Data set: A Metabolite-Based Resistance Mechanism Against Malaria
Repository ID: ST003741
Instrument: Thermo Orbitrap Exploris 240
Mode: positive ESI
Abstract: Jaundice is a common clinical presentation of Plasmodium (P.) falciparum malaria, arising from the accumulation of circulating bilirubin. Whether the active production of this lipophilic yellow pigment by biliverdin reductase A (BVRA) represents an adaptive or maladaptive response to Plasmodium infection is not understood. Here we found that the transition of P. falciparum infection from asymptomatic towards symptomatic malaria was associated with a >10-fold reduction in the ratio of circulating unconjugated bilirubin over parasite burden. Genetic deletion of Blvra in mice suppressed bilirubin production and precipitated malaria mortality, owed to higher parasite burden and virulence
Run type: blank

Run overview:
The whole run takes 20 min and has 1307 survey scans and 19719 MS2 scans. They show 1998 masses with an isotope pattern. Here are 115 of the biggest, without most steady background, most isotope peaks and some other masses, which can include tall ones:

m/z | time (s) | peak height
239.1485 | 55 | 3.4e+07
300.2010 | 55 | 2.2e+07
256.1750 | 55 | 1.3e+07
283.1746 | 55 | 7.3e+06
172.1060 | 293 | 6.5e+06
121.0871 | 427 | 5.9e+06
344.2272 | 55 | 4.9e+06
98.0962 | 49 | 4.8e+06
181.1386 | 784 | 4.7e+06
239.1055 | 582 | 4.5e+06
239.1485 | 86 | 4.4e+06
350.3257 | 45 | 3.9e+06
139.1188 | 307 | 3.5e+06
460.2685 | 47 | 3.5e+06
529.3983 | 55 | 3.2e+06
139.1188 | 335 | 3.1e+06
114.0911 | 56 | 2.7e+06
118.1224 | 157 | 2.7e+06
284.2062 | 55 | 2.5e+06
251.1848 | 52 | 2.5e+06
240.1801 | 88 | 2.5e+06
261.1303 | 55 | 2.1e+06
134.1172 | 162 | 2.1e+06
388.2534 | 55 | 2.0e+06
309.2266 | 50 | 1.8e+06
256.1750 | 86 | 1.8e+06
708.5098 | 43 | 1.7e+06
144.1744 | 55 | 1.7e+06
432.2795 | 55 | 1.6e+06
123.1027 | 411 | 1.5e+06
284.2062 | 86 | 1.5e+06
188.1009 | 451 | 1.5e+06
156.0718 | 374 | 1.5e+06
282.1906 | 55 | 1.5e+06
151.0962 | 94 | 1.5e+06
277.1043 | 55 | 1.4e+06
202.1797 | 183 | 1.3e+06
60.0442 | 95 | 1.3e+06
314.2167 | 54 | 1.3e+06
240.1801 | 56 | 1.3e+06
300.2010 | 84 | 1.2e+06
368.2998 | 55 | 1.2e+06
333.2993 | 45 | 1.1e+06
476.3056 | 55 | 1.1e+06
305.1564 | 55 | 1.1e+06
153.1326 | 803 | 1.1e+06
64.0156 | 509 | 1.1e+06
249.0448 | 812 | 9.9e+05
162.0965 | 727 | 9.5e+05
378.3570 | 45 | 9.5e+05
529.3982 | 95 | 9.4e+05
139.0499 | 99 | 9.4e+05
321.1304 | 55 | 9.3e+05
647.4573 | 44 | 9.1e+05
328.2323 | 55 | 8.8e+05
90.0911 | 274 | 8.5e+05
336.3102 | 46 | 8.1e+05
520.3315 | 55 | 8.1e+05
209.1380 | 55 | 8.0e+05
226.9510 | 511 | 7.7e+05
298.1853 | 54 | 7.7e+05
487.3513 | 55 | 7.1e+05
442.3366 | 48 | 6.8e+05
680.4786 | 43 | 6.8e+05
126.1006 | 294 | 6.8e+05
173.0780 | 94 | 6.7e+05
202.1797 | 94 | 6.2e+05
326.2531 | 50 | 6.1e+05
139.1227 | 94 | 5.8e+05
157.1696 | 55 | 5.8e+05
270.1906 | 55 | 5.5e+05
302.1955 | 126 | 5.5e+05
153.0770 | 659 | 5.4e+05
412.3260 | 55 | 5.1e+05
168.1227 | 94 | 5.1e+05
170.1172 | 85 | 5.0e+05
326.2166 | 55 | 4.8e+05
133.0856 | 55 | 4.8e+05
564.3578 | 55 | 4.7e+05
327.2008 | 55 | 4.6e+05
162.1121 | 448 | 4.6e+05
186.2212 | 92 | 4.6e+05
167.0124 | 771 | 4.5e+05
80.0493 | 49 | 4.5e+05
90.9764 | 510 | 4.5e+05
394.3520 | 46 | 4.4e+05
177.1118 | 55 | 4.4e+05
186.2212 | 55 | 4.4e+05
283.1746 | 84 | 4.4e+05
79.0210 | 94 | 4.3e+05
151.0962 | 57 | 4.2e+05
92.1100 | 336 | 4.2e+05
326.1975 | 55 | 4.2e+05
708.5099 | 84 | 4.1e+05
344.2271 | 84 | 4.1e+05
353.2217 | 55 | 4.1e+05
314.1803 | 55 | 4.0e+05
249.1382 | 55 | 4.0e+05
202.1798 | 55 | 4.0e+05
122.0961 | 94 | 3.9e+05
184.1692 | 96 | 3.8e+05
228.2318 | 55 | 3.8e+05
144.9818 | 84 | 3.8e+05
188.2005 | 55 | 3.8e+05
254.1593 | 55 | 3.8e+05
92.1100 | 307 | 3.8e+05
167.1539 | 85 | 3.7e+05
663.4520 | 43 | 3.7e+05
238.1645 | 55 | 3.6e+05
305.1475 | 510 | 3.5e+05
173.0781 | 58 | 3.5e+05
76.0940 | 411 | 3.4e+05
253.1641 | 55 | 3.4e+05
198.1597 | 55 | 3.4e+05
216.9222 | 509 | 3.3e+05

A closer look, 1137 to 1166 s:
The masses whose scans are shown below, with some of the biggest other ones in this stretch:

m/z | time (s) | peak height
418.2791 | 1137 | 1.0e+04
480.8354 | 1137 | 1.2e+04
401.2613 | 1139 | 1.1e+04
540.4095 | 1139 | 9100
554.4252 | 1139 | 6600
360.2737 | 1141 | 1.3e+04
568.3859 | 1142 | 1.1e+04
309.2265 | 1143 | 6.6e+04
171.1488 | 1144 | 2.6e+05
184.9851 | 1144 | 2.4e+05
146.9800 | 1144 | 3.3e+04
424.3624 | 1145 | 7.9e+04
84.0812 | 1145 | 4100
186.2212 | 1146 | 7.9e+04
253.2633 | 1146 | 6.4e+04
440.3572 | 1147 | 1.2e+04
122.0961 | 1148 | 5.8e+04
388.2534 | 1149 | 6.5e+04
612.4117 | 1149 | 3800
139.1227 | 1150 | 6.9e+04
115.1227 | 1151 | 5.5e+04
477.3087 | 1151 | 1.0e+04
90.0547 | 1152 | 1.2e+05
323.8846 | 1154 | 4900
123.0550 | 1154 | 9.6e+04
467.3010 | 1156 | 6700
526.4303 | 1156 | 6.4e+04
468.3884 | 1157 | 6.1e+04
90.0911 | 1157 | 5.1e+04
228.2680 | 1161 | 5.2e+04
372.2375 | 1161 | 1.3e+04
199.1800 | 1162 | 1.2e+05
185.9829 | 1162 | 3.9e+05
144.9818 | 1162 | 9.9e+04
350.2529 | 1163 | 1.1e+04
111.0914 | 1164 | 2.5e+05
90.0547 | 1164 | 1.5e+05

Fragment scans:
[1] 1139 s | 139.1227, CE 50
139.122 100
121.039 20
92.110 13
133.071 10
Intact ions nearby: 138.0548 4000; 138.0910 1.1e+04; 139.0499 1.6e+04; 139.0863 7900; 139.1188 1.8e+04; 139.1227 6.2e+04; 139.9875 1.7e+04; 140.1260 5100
Ion formula C8H15N2+; adduct and structure open. This scan alone may not settle the call.

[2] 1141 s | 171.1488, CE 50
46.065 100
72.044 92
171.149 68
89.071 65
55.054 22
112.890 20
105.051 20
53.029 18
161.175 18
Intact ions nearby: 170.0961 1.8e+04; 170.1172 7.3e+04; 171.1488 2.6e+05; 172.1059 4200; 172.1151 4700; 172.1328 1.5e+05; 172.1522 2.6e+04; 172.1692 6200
Likely 3-Cyclohexyl-1,1-dimethylurea, CN(C)C(=O)NC1CCCCC1 (C9H18N2O, [M+H]+). Estimated probability 0.89. Class: Organic carbonic acids and derivatives.
Chance of each structure for C9H18N2O [M+H]+: 3-Cyclohexyl-1,1-dimethylurea, CN(C)C(=O)NC1CCCCC1 0.89; none of these 0.11
Peak assignments: 46.065 C2H8N+; 55.054 C4H7+; 72.044 C3H6NO+; 89.071 C3H9N2O+; 171.149 precursor

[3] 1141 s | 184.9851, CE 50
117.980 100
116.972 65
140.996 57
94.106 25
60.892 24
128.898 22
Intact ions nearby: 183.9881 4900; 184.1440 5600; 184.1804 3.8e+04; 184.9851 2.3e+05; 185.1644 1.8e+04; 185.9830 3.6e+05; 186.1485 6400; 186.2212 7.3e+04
Reads as inorganic or metal-containing ion. Estimated probability 0.80.

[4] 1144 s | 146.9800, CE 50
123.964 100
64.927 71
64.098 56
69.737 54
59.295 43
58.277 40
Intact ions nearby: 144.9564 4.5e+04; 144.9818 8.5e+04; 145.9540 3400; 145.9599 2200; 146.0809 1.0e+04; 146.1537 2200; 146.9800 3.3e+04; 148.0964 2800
Reads as inorganic or metal-containing ion. This scan alone may not settle the call. Estimated probability 0.78.

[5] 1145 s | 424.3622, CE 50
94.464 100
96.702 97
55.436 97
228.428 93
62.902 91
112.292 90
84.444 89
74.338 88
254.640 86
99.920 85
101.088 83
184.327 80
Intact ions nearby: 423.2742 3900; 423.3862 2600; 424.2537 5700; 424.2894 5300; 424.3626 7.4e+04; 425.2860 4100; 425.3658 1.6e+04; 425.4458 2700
Tentative composition C22H50NO6+. This scan alone may not settle the call. Some main peaks are unassigned, so the spectrum may be mixed.

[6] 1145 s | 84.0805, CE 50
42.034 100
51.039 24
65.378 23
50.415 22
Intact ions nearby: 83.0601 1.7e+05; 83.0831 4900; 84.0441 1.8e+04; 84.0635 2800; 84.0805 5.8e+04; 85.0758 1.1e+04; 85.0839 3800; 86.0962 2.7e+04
Ion formula C5H10N+; adduct and structure open. Possibly formed in the source. Estimated probability 0.99.
Peak assignments: 42.034 C2H4N+

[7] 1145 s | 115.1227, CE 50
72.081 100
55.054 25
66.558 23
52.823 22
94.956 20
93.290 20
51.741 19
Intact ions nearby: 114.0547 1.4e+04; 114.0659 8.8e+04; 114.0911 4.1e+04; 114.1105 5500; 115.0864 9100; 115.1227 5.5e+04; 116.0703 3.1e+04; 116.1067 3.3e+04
Ion formula C6H15N2+; adduct and structure open. Estimated probability 1.00.
Peak assignments: 55.054 C4H7+; 72.081 C4H10N+

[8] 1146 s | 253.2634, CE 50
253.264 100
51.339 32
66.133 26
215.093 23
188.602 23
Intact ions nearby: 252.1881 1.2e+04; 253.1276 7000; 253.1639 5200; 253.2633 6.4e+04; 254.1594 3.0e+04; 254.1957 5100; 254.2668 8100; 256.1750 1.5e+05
Tentative composition C16H33N2+. This scan alone may not settle the call. Some main peaks are unassigned, so the spectrum may be mixed.

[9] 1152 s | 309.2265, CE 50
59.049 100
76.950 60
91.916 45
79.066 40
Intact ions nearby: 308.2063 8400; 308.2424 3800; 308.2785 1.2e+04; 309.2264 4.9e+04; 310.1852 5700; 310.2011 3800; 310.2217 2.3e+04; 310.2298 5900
Ion formula C15H33O6+; adduct and structure open. This scan alone may not settle the call. Some main peaks are unassigned, so the spectrum may be mixed.

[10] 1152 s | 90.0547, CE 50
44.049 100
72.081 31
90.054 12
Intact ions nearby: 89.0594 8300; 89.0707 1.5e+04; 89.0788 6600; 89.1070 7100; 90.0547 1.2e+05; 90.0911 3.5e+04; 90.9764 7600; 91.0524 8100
Tentatively Alanine, CC(N)C(=O)O (C3H7NO2, [M+H]+). Estimated probability 0.51. Class: Carboxylic acids and derivatives.
Chance of each structure for C3H7NO2 [M+H]+: Alanine, CC(N)C(=O)O 0.51; Sarcosine, CNCC(=O)O 0.13; none of these 0.36
Peak assignments: 44.049 C2H6N+; 90.054 precursor

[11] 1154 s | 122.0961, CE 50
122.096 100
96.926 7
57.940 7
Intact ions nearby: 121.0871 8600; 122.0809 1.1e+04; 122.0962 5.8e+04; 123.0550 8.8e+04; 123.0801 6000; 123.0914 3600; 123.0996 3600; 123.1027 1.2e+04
Ion formula C8H12N+; adduct and structure open. This scan alone may not settle the call.

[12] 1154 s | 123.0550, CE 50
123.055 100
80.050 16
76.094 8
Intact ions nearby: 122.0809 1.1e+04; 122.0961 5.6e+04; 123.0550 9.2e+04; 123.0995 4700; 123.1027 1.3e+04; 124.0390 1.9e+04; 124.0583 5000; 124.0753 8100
Likely formula C6H6N2O ([M+H]+, ion C6H7N2O+). This scan alone may not settle the call. Estimated probability 0.78.
Chance of each structure for C6H6N2O [M+H]+: Nicotinamide, NC(=O)c1cccnc1 0.45; Isonicotinamide, NC(=O)c1ccncc1 0.10; none of these 0.45
Peak assignments: 80.050 C5H6N+; 123.055 precursor

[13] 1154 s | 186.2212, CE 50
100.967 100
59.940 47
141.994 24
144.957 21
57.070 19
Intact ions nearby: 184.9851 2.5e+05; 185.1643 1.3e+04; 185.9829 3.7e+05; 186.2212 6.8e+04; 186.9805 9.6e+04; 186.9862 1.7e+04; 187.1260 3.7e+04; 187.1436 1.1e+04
Tentative composition C12H28N+. Some main peaks are unassigned, so the spectrum may be mixed. The spectrum may be mixed.

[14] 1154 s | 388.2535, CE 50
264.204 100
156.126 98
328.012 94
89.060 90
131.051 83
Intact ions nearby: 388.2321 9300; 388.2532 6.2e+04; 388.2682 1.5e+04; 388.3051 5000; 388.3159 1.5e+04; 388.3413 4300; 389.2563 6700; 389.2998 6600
Tentative composition C16H38NO9+. This scan alone may not settle the call. Some main peaks are unassigned, so the spectrum may be mixed.

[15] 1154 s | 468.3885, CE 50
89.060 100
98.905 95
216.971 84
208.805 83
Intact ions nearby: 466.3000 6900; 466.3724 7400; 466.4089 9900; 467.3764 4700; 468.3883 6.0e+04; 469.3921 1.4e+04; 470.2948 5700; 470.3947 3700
Tentative composition C24H54NO7+. This scan alone may not settle the call. Some main peaks are unassigned, so the spectrum may be mixed.

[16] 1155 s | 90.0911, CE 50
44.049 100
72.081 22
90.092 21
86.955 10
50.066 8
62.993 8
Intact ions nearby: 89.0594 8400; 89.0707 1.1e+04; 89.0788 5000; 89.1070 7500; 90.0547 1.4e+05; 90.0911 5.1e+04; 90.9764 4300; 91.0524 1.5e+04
Likely formula C4H11NO ([M+H]+, ion C4H12NO+). Estimated probability 0.85. The spectrum may be mixed.
Chance of each structure for C4H11NO [M+H]+: Dimethylethanolamine, CN(C)CCO 0.11; 2-(ethylamino)ethanol, CCNCCO 0.03; none of these 0.86
Peak assignments: 44.049 C2H6N+; 72.081 C4H10N+; 90.092 precursor

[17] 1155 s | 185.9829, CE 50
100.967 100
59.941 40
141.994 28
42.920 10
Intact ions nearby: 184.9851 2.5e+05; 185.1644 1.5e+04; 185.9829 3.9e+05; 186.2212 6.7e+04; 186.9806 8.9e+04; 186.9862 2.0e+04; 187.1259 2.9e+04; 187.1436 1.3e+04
Reads as inorganic or metal-containing ion. This scan alone may not settle the call. Estimated probability 0.78.

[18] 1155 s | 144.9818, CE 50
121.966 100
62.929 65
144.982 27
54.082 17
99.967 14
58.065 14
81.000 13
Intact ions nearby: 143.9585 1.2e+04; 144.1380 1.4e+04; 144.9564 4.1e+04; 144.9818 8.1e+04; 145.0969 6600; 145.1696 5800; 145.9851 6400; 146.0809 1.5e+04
Reads as inorganic or metal-containing ion. This scan alone may not settle the call. Estimated probability 0.78.

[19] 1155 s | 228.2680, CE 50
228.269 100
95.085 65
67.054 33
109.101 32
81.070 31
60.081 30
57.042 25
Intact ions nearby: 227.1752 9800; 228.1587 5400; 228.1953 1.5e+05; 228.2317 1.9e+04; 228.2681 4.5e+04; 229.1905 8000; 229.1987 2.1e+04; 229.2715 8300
Ion formula C15H34N+; adduct and structure open. The spectrum may be mixed.

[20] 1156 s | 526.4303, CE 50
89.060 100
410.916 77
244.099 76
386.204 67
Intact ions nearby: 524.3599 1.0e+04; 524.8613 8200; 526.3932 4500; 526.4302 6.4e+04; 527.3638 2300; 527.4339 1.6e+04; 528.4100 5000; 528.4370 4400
Tentative composition C27H60NO8+. This scan alone may not settle the call. Some main peaks are unassigned, so the spectrum may be mixed.

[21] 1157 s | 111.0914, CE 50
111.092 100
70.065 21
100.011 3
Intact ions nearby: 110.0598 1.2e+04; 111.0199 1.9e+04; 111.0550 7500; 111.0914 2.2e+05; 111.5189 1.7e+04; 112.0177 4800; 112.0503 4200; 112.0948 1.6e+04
Ion formula C6H11N2+; adduct and structure open. This scan alone may not settle the call. Estimated probability 0.98.
Peak assignments: 70.065 C4H8N+; 111.092 precursor

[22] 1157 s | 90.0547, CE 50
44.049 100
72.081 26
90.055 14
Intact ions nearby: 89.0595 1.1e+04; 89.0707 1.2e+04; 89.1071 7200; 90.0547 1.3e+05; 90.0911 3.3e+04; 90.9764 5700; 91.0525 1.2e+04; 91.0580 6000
Tentatively Alanine, CC(N)C(=O)O (C3H7NO2, [M+H]+). Estimated probability 0.51. Class: Carboxylic acids and derivatives.
Chance of each structure for C3H7NO2 [M+H]+: Alanine, CC(N)C(=O)O 0.51; Sarcosine, CNCC(=O)O 0.13; none of these 0.36
Peak assignments: 44.049 C2H6N+; 90.055 precursor

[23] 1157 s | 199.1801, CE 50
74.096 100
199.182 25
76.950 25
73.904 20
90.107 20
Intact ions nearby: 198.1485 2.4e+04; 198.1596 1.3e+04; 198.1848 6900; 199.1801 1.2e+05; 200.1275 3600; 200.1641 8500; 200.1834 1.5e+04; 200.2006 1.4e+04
Tentative composition C11H23N2O+. Estimated probability 0.72.
Peak assignments: 74.096 C4H12N+; 199.182 precursor

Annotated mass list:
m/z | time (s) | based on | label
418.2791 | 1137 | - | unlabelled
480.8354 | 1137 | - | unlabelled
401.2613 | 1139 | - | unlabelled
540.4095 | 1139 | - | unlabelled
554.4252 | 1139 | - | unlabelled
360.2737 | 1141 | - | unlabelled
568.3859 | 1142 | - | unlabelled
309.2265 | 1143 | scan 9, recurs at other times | probably C15H33O6+ (the spectrum may be mixed) (perhaps background, or a peak's tail)
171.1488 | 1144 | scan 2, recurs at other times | likely 3-Cyclohexyl-1,1-dimethylurea, C9H18N2O [M+H]+ (perhaps background, or a peak's tail)
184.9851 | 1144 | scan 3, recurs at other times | probably an inorganic or metal-containing ion (perhaps background, or a peak's tail)
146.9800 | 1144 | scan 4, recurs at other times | probably an inorganic or metal-containing ion (perhaps background, or a peak's tail)
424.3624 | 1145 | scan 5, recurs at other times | tentatively C22H50NO6+ (the spectrum may be mixed) (perhaps background, or a peak's tail)
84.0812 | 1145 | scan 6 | C5H10N+
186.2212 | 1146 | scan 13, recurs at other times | tentatively C12H28N+ (the spectrum may be mixed) (perhaps background, or a peak's tail)
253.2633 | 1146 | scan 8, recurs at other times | tentatively C16H33N2+ (the spectrum may be mixed) (perhaps background, or a peak's tail)
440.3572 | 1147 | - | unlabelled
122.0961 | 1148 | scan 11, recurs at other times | probably C8H12N+ (perhaps background, or a peak's tail)
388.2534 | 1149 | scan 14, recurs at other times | tentatively C16H38NO9+ (the spectrum may be mixed) (perhaps background, or a peak's tail)
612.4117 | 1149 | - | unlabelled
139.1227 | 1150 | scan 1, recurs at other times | probably C8H15N2+ (perhaps background, or a peak's tail)
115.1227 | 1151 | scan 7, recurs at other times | C6H15N2+ (perhaps background, or a peak's tail)
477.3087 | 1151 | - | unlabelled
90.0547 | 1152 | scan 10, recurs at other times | tentatively Alanine, C3H7NO2 [M+H]+ (perhaps background, or a peak's tail)
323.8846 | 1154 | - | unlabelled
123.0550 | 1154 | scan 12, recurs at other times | probably C6H6N2O [M+H]+ (perhaps background, or a peak's tail)
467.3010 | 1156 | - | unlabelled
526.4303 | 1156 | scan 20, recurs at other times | tentatively C27H60NO8+ (the spectrum may be mixed) (perhaps background, or a peak's tail)
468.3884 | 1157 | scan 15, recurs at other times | tentatively C24H54NO7+ (the spectrum may be mixed) (perhaps background, or a peak's tail)
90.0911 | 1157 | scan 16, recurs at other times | probably C4H11NO [M+H]+ (the spectrum may be mixed) (perhaps background, or a peak's tail)
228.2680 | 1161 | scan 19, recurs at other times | probably C15H34N+ (the spectrum may be mixed) (perhaps background, or a peak's tail)
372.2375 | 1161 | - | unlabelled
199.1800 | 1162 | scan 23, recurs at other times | tentatively C11H23N2O+ (perhaps background, or a peak's tail)
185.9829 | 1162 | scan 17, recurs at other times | probably an inorganic or metal-containing ion (perhaps background, or a peak's tail)
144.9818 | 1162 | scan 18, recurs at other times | probably an inorganic or metal-containing ion (perhaps background, or a peak's tail)
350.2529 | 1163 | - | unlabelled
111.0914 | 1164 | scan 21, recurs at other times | probably C6H11N2+ (perhaps background, or a peak's tail)
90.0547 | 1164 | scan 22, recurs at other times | tentatively Alanine, C3H7NO2 [M+H]+ (perhaps background, or a peak's tail)